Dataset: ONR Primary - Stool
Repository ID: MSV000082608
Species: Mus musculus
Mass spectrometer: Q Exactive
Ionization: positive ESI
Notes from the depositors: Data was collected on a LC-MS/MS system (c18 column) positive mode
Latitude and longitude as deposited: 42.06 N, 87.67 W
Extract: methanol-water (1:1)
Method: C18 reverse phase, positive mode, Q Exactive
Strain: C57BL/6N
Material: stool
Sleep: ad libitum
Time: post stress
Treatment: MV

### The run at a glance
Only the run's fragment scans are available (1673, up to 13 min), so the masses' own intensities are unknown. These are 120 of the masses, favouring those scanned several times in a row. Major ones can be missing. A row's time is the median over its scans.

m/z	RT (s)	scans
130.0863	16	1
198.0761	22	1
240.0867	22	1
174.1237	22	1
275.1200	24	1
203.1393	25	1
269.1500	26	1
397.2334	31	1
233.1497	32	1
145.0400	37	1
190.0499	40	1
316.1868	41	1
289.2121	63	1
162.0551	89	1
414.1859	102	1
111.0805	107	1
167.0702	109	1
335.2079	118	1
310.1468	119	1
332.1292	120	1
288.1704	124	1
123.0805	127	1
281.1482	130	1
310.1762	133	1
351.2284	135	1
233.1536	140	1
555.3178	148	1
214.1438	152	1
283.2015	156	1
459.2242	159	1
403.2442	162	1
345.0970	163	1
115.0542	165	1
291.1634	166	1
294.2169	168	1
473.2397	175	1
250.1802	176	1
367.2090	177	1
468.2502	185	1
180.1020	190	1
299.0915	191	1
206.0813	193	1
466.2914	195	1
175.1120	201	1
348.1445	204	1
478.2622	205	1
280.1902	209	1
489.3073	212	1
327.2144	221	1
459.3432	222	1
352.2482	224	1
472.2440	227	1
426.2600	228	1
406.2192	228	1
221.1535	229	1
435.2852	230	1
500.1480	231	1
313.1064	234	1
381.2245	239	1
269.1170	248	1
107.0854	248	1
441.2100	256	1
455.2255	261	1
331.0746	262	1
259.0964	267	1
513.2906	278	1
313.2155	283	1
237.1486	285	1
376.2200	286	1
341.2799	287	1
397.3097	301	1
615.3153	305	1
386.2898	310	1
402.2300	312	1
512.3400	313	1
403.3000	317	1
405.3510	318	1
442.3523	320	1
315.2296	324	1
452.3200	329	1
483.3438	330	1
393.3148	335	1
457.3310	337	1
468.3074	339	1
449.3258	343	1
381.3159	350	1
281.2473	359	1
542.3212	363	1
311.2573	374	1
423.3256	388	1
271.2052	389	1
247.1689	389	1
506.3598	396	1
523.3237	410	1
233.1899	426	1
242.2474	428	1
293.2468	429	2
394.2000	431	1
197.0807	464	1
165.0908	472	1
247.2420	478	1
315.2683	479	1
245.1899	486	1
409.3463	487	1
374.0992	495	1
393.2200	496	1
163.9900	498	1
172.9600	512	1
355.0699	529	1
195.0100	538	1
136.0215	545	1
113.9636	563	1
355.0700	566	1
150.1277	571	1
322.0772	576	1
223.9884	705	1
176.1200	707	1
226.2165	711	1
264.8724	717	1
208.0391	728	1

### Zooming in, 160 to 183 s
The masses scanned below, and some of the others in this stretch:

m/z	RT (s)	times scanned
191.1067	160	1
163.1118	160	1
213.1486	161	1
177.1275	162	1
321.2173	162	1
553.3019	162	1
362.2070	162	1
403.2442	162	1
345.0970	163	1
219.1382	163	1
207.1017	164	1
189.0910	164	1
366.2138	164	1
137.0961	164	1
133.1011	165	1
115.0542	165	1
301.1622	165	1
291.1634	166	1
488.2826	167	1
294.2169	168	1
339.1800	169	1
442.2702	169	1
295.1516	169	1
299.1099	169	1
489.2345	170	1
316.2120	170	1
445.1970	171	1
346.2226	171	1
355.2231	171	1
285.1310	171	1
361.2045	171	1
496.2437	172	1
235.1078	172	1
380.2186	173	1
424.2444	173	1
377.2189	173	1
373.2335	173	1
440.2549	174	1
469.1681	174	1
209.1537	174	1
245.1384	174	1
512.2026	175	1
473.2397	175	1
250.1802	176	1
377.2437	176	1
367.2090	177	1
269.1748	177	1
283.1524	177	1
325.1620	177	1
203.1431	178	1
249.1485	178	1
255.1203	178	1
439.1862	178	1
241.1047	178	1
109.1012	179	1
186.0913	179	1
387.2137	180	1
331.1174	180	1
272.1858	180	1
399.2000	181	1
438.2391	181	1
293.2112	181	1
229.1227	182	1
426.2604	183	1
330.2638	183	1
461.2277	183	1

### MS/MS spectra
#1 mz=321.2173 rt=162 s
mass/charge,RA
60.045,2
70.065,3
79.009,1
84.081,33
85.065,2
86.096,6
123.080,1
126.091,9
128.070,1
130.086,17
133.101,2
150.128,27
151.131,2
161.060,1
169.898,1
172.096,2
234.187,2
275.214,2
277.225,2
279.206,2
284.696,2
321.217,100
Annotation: Tentative composition C18H29N2O3+. This ion alone may not settle the call.
Annotated peaks:
- 60.045: C2H6NO+
- 70.065: C4H8N+
- 84.081: C5H10N+
- 85.065: C5H9O+
- 86.096: C5H12N+
- 123.080: C8H11O+
- 126.091: C7H12NO+
- 128.070: C6H10NO2+
- 130.086: C6H12NO2+
- 133.101: C10H13+
- 150.128: C10H16N+
- 161.060: C10H9O2+
- 172.096: C8H14NO3+
- 279.206: C16H27N2O2+ loss of C2H2O
- 321.217: C18H29N2O3+ precursor

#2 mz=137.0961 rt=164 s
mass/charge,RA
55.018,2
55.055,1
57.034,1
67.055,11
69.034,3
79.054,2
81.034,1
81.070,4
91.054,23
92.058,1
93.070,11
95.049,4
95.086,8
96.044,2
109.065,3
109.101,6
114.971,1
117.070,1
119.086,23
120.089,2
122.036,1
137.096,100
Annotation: The ion is C9H13O+.
Annotated peaks:
- 55.018: C3H3O+ loss of C6H10
- 57.034: C3H5O+ loss of C6H8
- 67.055: C5H7+ loss of C4H6O
- 69.034: C4H5O+ loss of C5H8
- 79.054: C6H7+ loss of C3H6O
- 81.070: C6H9+ loss of C3H4O
- 91.054: C7H7+ loss of C2H6O
- 93.070: C7H9+ loss of C2H4O
- 95.049: C6H7O+ loss of C3H6
- 95.086: C7H11+ loss of C2H2O
- 109.065: C7H9O+ loss of C2H4
- 109.101: C8H13+ loss of CO
- 119.086: C9H11+ loss of H2O
- 137.096: C9H13O+ precursor

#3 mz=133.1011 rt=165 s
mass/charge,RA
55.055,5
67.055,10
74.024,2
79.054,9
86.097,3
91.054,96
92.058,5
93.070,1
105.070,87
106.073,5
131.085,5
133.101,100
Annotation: The ion is C10H13+.
Annotated peaks:
- 55.055: C4H7+ loss of C6H6
- 67.055: C5H7+ loss of C5H6
- 79.054: C6H7+ loss of C4H6
- 91.054: C7H7+ loss of C3H6
- 105.070: C8H9+ loss of C2H4
- 133.101: C10H13+ precursor

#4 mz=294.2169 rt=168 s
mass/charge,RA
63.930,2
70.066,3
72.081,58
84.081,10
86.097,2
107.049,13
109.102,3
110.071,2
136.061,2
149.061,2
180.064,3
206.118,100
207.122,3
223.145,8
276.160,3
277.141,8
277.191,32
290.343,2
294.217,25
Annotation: The ion is C16H28N3O2+.
Annotated peaks:
- 72.081: C4H10N+
- 84.081: C5H10N+
- 107.049: C7H7O+
- 206.118: C12H16NO2+ loss of C4H12N2
- 223.145: C12H19N2O2+ loss of C4H9N
- 277.191: C16H25N2O2+ loss of NH3
- 294.217: C16H28N3O2+ precursor

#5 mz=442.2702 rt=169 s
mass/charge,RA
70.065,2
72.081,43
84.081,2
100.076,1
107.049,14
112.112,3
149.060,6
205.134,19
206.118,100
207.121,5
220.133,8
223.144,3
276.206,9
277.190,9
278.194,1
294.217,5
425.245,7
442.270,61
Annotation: Likely formula C25H35N3O4 ([M+H]+, ion C25H36N3O4+). Likely class: Phenols.
Structure candidates for C25H35N3O4 [M+H]+, most likely first:
- NCCCCN(CCCNC(=O)CCc1ccc(O)cc1)C(=O)CCc1ccc(O)cc1 (in silico), p=0.17
- O=C(CCc1ccc(O)cc1)NCCCCNCCCNC(=O)CCc1ccc(O)cc1 (in silico), p=0.03
- none of these, p=0.80
Annotated peaks:
- 72.081: C4H10N+
- 107.049: C7H7O+
- 149.060: C9H9O2+
- 205.134: C12H17N2O+
- 206.118: C12H16NO2+
- 220.133: C13H18NO2+
- 276.206: C16H26N3O+
- 277.190: C16H25N2O2+
- 294.217: C16H28N3O2+
- 425.245: C25H33N2O4+ loss of NH3
- 442.270: C25H36N3O4+ precursor

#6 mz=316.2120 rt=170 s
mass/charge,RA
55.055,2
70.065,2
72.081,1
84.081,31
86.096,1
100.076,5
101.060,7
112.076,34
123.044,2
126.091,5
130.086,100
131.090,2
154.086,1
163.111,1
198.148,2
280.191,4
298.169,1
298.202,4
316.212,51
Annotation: Likely formula C16H29NO5 ([M+H]+, ion C16H30NO5+).
Annotated peaks:
- 84.081: C5H10N+
- 100.076: C5H10NO+
- 101.060: C5H9O2+
- 112.076: C6H10NO+
- 126.091: C7H12NO+
- 130.086: C6H12NO2+
- 280.191: C16H26NO3+ loss of 2 H2O
- 316.212: C16H30NO5+ precursor

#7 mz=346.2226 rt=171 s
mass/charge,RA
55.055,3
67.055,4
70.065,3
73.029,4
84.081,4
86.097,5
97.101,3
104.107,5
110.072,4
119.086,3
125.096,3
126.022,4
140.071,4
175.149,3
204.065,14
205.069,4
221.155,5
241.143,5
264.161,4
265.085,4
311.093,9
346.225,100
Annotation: Tentative composition C17H32NO6+. A better scan would help confirm this.
Annotated peaks:
- 55.055: C4H7+
- 67.055: C5H7+
- 70.065: C4H8N+
- 73.029: C3H5O2+
- 84.081: C5H10N+
- 86.097: C5H12N+
- 97.101: C7H13+
- 104.107: C5H14NO+
- 119.086: C9H11+
- 125.096: C8H13O+
- 140.071: C7H10NO2+
- 241.143: C13H21O4+
- 346.225: C17H32NO6+ precursor

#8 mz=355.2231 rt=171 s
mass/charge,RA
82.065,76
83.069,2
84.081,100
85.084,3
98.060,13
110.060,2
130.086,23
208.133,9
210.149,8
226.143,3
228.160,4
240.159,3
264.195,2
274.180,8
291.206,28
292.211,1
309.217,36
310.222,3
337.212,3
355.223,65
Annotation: Tentative composition C18H31N2O5+. This ion alone may not settle the call.
Annotated peaks:
- 82.065: C5H8N+
- 84.081: C5H10N+
- 98.060: C5H8NO+
- 130.086: C6H12NO2+
- 208.133: C12H18NO2+
- 210.149: C12H20NO2+
- 228.160: C12H22NO3+
- 274.180: C17H24NO2+
- 291.206: C17H27N2O2+ loss of CH2O2 + H2O
- 309.217: C17H29N2O3+ loss of CH2O2
- 355.223: C18H31N2O5+ precursor

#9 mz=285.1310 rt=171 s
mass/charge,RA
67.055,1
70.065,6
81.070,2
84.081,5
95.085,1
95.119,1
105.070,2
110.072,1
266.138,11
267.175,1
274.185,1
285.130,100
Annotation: Fragments with one fitting formula: 105.070 C8H9+, 95.085 C7H11+, 84.081 C5H10N+, 81.070 C6H9+, 70.065 C4H8N+, 67.055 C5H7+. Often a marker: 84.081 (lysine or pipecolate immonium), 70.065 (proline immonium); isomers are possible.

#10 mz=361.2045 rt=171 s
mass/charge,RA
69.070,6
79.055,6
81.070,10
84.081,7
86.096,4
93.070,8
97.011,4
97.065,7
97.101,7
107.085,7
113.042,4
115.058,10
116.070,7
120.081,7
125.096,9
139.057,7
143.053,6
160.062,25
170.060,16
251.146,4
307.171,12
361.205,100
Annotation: Fragments with one fitting formula: 125.096 C8H13O+, 120.081 C8H10N+, 116.070 C5H10NO2+, 107.085 C8H11+, 97.101 C7H13+, 97.065 C6H9O+, 93.070 C7H9+, 86.096 C5H12N+, 84.081 C5H10N+, 81.070 C6H9+, 79.055 C6H7+, 69.070 C5H9+. Often a marker: 120.081 (phenylalanine immonium), 86.096 (leucine or isoleucine immonium), 84.081 (lysine or pipecolate immonium); isomers are possible.

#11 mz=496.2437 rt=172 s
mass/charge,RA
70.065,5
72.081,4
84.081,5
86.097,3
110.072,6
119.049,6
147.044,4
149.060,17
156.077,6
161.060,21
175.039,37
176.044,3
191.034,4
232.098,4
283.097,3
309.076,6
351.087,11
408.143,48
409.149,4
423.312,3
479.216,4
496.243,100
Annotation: Likely formula C27H33N3O6 ([M+H]+, ion C27H34N3O6+).
Structure candidates for C27H33N3O6 [M+H]+, most likely first:
- COc1c2ccc(c1OC)Oc1cc(ccc1O)C=CC(=O)NCCCNCCCCNC(=O)C=C2, p=0.09
- COc1ccc2cc1Oc1cc(cc(OC)c1O)C=CC(=O)NCCCCNCCCNC(=O)C=C2, p=0.06
- COc1cc2ccc1Oc1cc(cc(OC)c1O)C=CC(=O)NCCCCNCCCNC(=O)C=C2 (in silico), p=0.04
- COc1cc2ccc1Oc1cc(cc(OC)c1O)C=CC(=O)NCCCNCCCCNC(=O)C=C2 (in silico), p=0.03
- none of these, p=0.78
Annotated peaks:
- 70.065: C4H8N+
- 72.081: C4H10N+
- 84.081: C5H10N+
- 86.097: C5H12N+
- 110.072: C5H8N3+
- 119.049: C8H7O+
- 147.044: C9H7O2+
- 149.060: C9H9O2+
- 156.077: C6H10N3O2+
- 161.060: C10H9O2+
- 175.039: C10H7O3+
- 191.034: C10H7O4+
- 283.097: C17H15O4+
- 309.076: C18H13O5+
- 351.087: C20H15O6+
- 408.143: C23H22NO6+ loss of C4H12N2
- 479.216: C27H31N2O6+ loss of NH3
- 496.243: C27H34N3O6+ precursor

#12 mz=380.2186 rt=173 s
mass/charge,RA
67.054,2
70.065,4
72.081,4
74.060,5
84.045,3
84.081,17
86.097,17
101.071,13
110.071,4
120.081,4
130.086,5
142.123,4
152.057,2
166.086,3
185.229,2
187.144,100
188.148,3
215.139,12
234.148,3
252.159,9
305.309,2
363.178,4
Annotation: Likely formula C19H29N3O5 ([M+H]+, ion C19H30N3O5+).
Structure candidates for C19H29N3O5 [M+H]+, most likely first:
- Thr-Ile-Phe, CCC(C)C(NC(=O)C(N)C(C)O)C(=O)NC(Cc1ccccc1)C(=O)O, p=0.44
- Thr-Leu-Phe, CC(C)CC(NC(=O)C(N)C(C)O)C(=O)NC(Cc1ccccc1)C(=O)O, p=0.07
- none of these, p=0.49
Annotated peaks:
- 70.065: C4H8N+
- 72.081: C4H10N+
- 74.060: C3H8NO+
- 84.081: C5H10N+
- 86.097: C5H12N+
- 101.071: C4H9N2O+
- 130.086: C6H12NO2+
- 187.144: C9H19N2O2+
- 215.139: C10H19N2O3+
- 252.159: C14H22NO3+

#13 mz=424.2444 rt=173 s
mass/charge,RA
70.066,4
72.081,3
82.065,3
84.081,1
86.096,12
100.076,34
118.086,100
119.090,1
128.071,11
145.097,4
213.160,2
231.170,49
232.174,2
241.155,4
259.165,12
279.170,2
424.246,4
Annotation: Likely formula C21H33N3O6 ([M+H]+, ion C21H34N3O6+). Likely class: Carboxylic acids and derivatives.
Annotated peaks:
- 86.096: C5H12N+
- 100.076: C5H10NO+
- 118.086: C5H12NO2+
- 128.071: C6H10NO2+
- 231.170: C11H23N2O3+
- 241.155: C12H21N2O3+
- 259.165: C12H23N2O4+
- 424.246: C21H34N3O6+ precursor

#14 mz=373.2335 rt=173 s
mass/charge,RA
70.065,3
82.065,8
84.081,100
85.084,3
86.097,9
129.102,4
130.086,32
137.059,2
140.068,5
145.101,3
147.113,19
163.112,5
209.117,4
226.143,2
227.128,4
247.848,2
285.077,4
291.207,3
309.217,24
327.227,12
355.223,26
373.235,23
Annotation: Likely formula C18H32N2O6 ([M+H]+, ion C18H33N2O6+). Likely class: Carboxylic acids and derivatives.
Annotated peaks:
- 82.065: C5H8N+
- 84.081: C5H10N+
- 86.097: C5H12N+
- 130.086: C6H12NO2+
- 147.113: C6H15N2O2+
- 163.112: C11H15O+
- 309.217: C17H29N2O3+ loss of CH2O2 + H2O
- 327.227: C17H31N2O4+ loss of CH2O2
- 355.223: C18H31N2O5+ loss of H2O
- 373.235: C18H33N2O6+ precursor

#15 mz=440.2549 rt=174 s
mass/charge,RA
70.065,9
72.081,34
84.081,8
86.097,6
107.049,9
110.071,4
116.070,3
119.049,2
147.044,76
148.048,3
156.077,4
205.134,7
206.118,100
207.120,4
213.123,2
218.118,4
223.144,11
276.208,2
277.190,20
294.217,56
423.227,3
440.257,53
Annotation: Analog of Dicoumaroyl Spermidine (O=C(C=Cc1ccc(O)cc1)NCCCCNCCCNC(=O)C=Cc1ccc(O)cc1); mass difference +2.0157, +H2. That gives C25H33N3O4 ([M+H]+). The link is tentative.
Annotated peaks:
- 72.081: C4H10N+
- 119.049: C8H7O+
- 147.044: C9H7O2+
- 205.134: C12H17N2O+
- 206.118: C12H16NO2+
- 223.144: C12H19N2O2+
- 277.190: C16H25N2O2+
- 294.217: C16H28N3O2+
- 423.227: C25H31N2O4+ loss of NH3
- 440.257: C25H34N3O4+ precursor

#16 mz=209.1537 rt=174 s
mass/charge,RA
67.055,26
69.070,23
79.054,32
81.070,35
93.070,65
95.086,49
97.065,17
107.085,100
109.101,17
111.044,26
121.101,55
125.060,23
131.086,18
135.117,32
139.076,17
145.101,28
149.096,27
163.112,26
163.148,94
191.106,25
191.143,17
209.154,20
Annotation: The ion is C13H21O2+.
Annotated peaks:
- 67.055: C5H7+
- 69.070: C5H9+
- 79.054: C6H7+
- 81.070: C6H9+
- 93.070: C7H9+
- 95.086: C7H11+
- 97.065: C6H9O+
- 107.085: C8H11+
- 109.101: C8H13+
- 111.044: C6H7O2+ loss of C7H14
- 121.101: C9H13+ loss of C4H8O2
- 125.060: C7H9O2+ loss of C6H12
- 131.086: C10H11+
- 135.117: C10H15+ loss of C3H6O2
- 139.076: C8H11O2+ loss of C5H10
- 145.101: C11H13+
- 149.096: C10H13O+ loss of C3H8O
- 163.112: C11H15O+ loss of C2H6O
- 163.148: C12H19+ loss of CH2O2
- 191.143: C13H19O+ loss of H2O
- 209.154: C13H21O2+ precursor

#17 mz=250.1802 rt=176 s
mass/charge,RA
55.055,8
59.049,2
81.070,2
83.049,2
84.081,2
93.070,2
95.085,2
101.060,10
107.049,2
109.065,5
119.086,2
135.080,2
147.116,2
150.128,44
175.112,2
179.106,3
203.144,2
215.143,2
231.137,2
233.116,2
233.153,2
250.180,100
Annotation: The ion is C15H24NO2+.
Annotated peaks:
- 55.055: C4H7+
- 81.070: C6H9+
- 84.081: C5H10N+
- 101.060: C5H9O2+
- 107.049: C7H7O+
- 109.065: C7H9O+
- 119.086: C9H11+
- 135.080: C9H11O+
- 150.128: C10H16N+
- 179.106: C11H15O2+ loss of C4H9N
- 250.180: C15H24NO2+ precursor

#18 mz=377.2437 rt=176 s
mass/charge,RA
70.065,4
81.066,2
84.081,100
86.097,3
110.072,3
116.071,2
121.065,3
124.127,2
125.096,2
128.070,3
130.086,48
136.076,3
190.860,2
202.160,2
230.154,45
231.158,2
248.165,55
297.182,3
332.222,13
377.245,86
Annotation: Tentative composition C21H33N2O4+. This ion alone may not settle the call.
Annotated peaks:
- 84.081: C5H10N+
- 130.086: C6H12NO2+
- 230.154: C15H20NO+
- 248.165: C15H22NO2+
- 332.222: C20H30NO3+ loss of CH3NO
- 377.245: C21H33N2O4+ precursor

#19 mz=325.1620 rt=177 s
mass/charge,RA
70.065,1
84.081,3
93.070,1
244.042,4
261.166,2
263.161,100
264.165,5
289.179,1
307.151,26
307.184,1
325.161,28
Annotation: Likely formula C15H26O6 ([M+Na]+, ion C15H26NaO6+).
Annotated peaks:
- 263.161: C14H24NaO3+ loss of CH2O3
- 307.151: C15H24NaO5+ loss of H2O
- 325.161: C15H26NaO6+ precursor

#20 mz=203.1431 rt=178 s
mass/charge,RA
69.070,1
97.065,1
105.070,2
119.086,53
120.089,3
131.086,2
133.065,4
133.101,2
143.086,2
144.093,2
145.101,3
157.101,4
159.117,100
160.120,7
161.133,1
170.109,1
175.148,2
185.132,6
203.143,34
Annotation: The ion is C14H19O+.
Annotated peaks:
- 119.086: C9H11+ loss of C5H8O
- 133.065: C9H9O+ loss of C5H10
- 159.117: C12H15+ loss of C2H4O
- 185.132: C14H17+ loss of H2O
- 203.143: C14H19O+ precursor

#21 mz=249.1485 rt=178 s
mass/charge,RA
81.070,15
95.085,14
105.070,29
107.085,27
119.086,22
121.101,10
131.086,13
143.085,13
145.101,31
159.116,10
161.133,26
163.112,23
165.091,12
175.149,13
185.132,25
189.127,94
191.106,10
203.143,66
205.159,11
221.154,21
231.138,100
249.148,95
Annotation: The ion is C15H21O3+.
Annotated peaks:
- 81.070: C6H9+
- 95.085: C7H11+
- 105.070: C8H9+
- 107.085: C8H11+
- 119.086: C9H11+
- 121.101: C9H13+
- 131.086: C10H11+
- 143.085: C11H11+
- 145.101: C11H13+
- 159.116: C12H15+ loss of C3H6O3
- 161.133: C12H17+ loss of C3H4O3
- 163.112: C11H15O+ loss of C4H6O2
- 165.091: C10H13O2+ loss of C5H8O
- 175.149: C13H19+ loss of C2H2O3
- 185.132: C14H17+ loss of CH2O2 + H2O
- 189.127: C13H17O+ loss of C2H4O2
- 191.106: C12H15O2+ loss of C3H6O
- 203.143: C14H19O+ loss of CH2O2
- 205.159: C14H21O+ loss of CO2
- 221.154: C14H21O2+ loss of CO
- 231.138: C15H19O2+ loss of H2O
- 249.148: C15H21O3+ precursor

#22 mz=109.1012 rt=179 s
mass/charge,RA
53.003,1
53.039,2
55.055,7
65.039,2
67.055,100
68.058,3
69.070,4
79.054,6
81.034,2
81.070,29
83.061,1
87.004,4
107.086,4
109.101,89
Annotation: The ion is C8H13+.
Annotated peaks:
- 55.055: C4H7+ loss of C4H6
- 67.055: C5H7+ loss of C3H6
- 79.054: C6H7+ loss of C2H6
- 81.070: C6H9+ loss of C2H4
- 109.101: C8H13+ precursor

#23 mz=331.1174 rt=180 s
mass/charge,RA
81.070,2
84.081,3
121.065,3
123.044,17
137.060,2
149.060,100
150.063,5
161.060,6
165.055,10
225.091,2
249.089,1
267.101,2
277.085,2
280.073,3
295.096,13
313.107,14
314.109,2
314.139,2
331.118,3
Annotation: Likely formula C18H18O6 ([M+H]+, ion C18H19O6+).
Structure candidates for C18H18O6 [M+H]+, most likely first:
- 3,4-bis[(3,4-dihydroxyphenyl)methyl]oxolan-2-one, O=C1OCC(Cc2ccc(O)c(O)c2)C1Cc1ccc(O)c(O)c1, p=0.13
- O=C1OCC(Cc2cc(O)cc(O)c2)C1Cc1cc(O)cc(O)c1 (in silico), p=0.06
- none of these, p=0.81
Annotated peaks:
- 123.044: C7H7O2+
- 149.060: C9H9O2+
- 161.060: C10H9O2+
- 165.055: C9H9O3+
- 295.096: C18H15O4+ loss of 2 H2O
- 313.107: C18H17O5+ loss of H2O
- 331.118: C18H19O6+ precursor

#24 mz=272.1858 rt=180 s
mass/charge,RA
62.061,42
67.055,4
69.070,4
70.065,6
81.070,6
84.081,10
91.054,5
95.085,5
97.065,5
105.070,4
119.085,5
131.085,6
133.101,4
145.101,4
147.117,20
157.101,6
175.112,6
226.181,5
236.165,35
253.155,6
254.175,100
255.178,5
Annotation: Likely formula C14H25NO4 ([M+H]+, ion C14H26NO4+).
Annotated peaks:
- 62.061: C2H8NO+
- 70.065: C4H8N+
- 81.070: C6H9+
- 84.081: C5H10N+
- 91.054: C7H7+
- 95.085: C7H11+
- 97.065: C6H9O+
- 105.070: C8H9+
- 119.085: C9H11+
- 131.085: C10H11+
- 133.101: C10H13+
- 145.101: C11H13+
- 147.117: C11H15+
- 157.101: C12H13+
- 175.112: C12H15O+
- 226.181: C13H24NO2+ loss of CH2O2
- 236.165: C14H22NO2+ loss of 2 H2O
- 254.175: C14H24NO3+ loss of H2O

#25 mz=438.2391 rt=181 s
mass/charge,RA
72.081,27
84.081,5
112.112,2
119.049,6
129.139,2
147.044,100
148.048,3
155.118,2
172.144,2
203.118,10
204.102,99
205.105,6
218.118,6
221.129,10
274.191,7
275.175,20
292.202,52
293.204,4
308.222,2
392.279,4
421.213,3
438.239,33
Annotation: Level 3: C25H31N3O4 | [M+H]+ | Dicoumaroyl Spermidine or isomer | C(=Cc1ccc(O)cc1)C(=O)NCCCNCCCCNC(=O)C=Cc1ccc(O)cc1.
Annotated peaks:
- 72.081: C4H10N+
- 119.049: C8H7O+
- 129.139: C7H17N2+
- 147.044: C9H7O2+
- 172.144: C8H18N3O+
- 203.118: C12H15N2O+
- 204.102: C12H14NO2+
- 221.129: C12H17N2O2+
- 274.191: C16H24N3O+
- 275.175: C16H23N2O2+
- 292.202: C16H26N3O2+
- 421.213: C25H29N2O4+ loss of NH3
- 438.239: C25H32N3O4+ precursor

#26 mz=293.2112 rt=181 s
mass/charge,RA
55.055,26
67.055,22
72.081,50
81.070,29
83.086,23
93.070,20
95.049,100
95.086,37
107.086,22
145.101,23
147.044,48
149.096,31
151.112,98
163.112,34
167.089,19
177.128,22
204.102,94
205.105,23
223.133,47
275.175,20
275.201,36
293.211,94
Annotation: The ion is C18H29O3+.
Annotated peaks:
- 55.055: C4H7+
- 67.055: C5H7+
- 81.070: C6H9+
- 83.086: C6H11+
- 93.070: C7H9+
- 95.049: C6H7O+
- 95.086: C7H11+
- 107.086: C8H11+
- 145.101: C11H13+
- 147.044: C9H7O2+
- 149.096: C10H13O+
- 151.112: C10H15O+
- 163.112: C11H15O+
- 177.128: C12H17O+
- 223.133: C13H19O3+ loss of C5H10
- 275.201: C18H27O2+ loss of H2O
- 293.211: C18H29O3+ precursor

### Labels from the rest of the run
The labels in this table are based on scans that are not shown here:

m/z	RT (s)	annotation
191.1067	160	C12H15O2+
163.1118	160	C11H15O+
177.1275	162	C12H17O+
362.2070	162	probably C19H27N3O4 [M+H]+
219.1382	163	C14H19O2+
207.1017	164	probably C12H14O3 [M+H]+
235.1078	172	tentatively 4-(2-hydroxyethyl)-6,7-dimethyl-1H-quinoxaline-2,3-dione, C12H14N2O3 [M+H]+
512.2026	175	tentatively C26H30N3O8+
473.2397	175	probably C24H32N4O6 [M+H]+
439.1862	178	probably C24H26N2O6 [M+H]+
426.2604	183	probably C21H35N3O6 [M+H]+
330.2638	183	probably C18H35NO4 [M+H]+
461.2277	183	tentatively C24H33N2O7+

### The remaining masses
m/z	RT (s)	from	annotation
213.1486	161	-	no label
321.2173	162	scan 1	tentatively C18H29N2O3+
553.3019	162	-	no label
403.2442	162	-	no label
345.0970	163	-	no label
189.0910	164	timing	probably [M+H-H2O]+ of the molecule that gives 207.1017 (C12H14O3)
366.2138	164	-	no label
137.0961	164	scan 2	C9H13O+
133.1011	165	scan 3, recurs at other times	C10H13+ (perhaps background, or a peak's tail)
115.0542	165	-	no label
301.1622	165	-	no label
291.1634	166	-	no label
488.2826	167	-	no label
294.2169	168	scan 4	C16H28N3O2+
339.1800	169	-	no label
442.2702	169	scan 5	probably C25H35N3O4 [M+H]+
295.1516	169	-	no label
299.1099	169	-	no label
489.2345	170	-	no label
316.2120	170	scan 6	probably C16H29NO5 [M+H]+
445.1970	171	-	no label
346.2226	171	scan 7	tentatively C17H32NO6+
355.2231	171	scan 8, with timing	probably [M+H-H2O]+ of the molecule that gives 373.2335 (C18H32N2O6)
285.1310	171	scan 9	no label
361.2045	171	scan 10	no label
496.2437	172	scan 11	probably C27H33N3O6 [M+H]+
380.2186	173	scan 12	probably C19H29N3O5 [M+H]+
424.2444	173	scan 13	probably C21H33N3O6 [M+H]+
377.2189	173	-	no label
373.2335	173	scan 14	probably C18H32N2O6 [M+H]+
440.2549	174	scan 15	probably C25H33N3O4 [M+H]+
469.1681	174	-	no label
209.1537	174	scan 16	C13H21O2+
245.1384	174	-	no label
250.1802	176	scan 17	C15H24NO2+
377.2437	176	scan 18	tentatively C21H33N2O4+
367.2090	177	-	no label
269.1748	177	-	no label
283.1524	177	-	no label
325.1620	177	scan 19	probably C15H26O6 [M+Na]+
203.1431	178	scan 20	C14H19O+
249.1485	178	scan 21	C15H21O3+
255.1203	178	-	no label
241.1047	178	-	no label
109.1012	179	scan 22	C8H13+
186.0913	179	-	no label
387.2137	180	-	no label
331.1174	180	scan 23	probably C18H18O6 [M+H]+
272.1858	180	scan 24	probably C14H25NO4 [M+H]+
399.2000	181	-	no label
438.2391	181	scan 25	tentatively Dicoumaroyl Spermidine or an isomer, C25H31N3O4 [M+H]+
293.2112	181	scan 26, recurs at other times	C18H29O3+ (perhaps background, or a peak's tail)
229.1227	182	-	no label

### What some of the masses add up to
- At 164 s, 2 masses probably come from one molecule, C12H14O3: 207.1017 [M+H]+ and 189.0910 [M+H-H2O]+.
- At 173 s, 2 masses probably come from one molecule, C18H32N2O6: 373.2335 [M+H]+ and 355.2231 [M+H-H2O]+.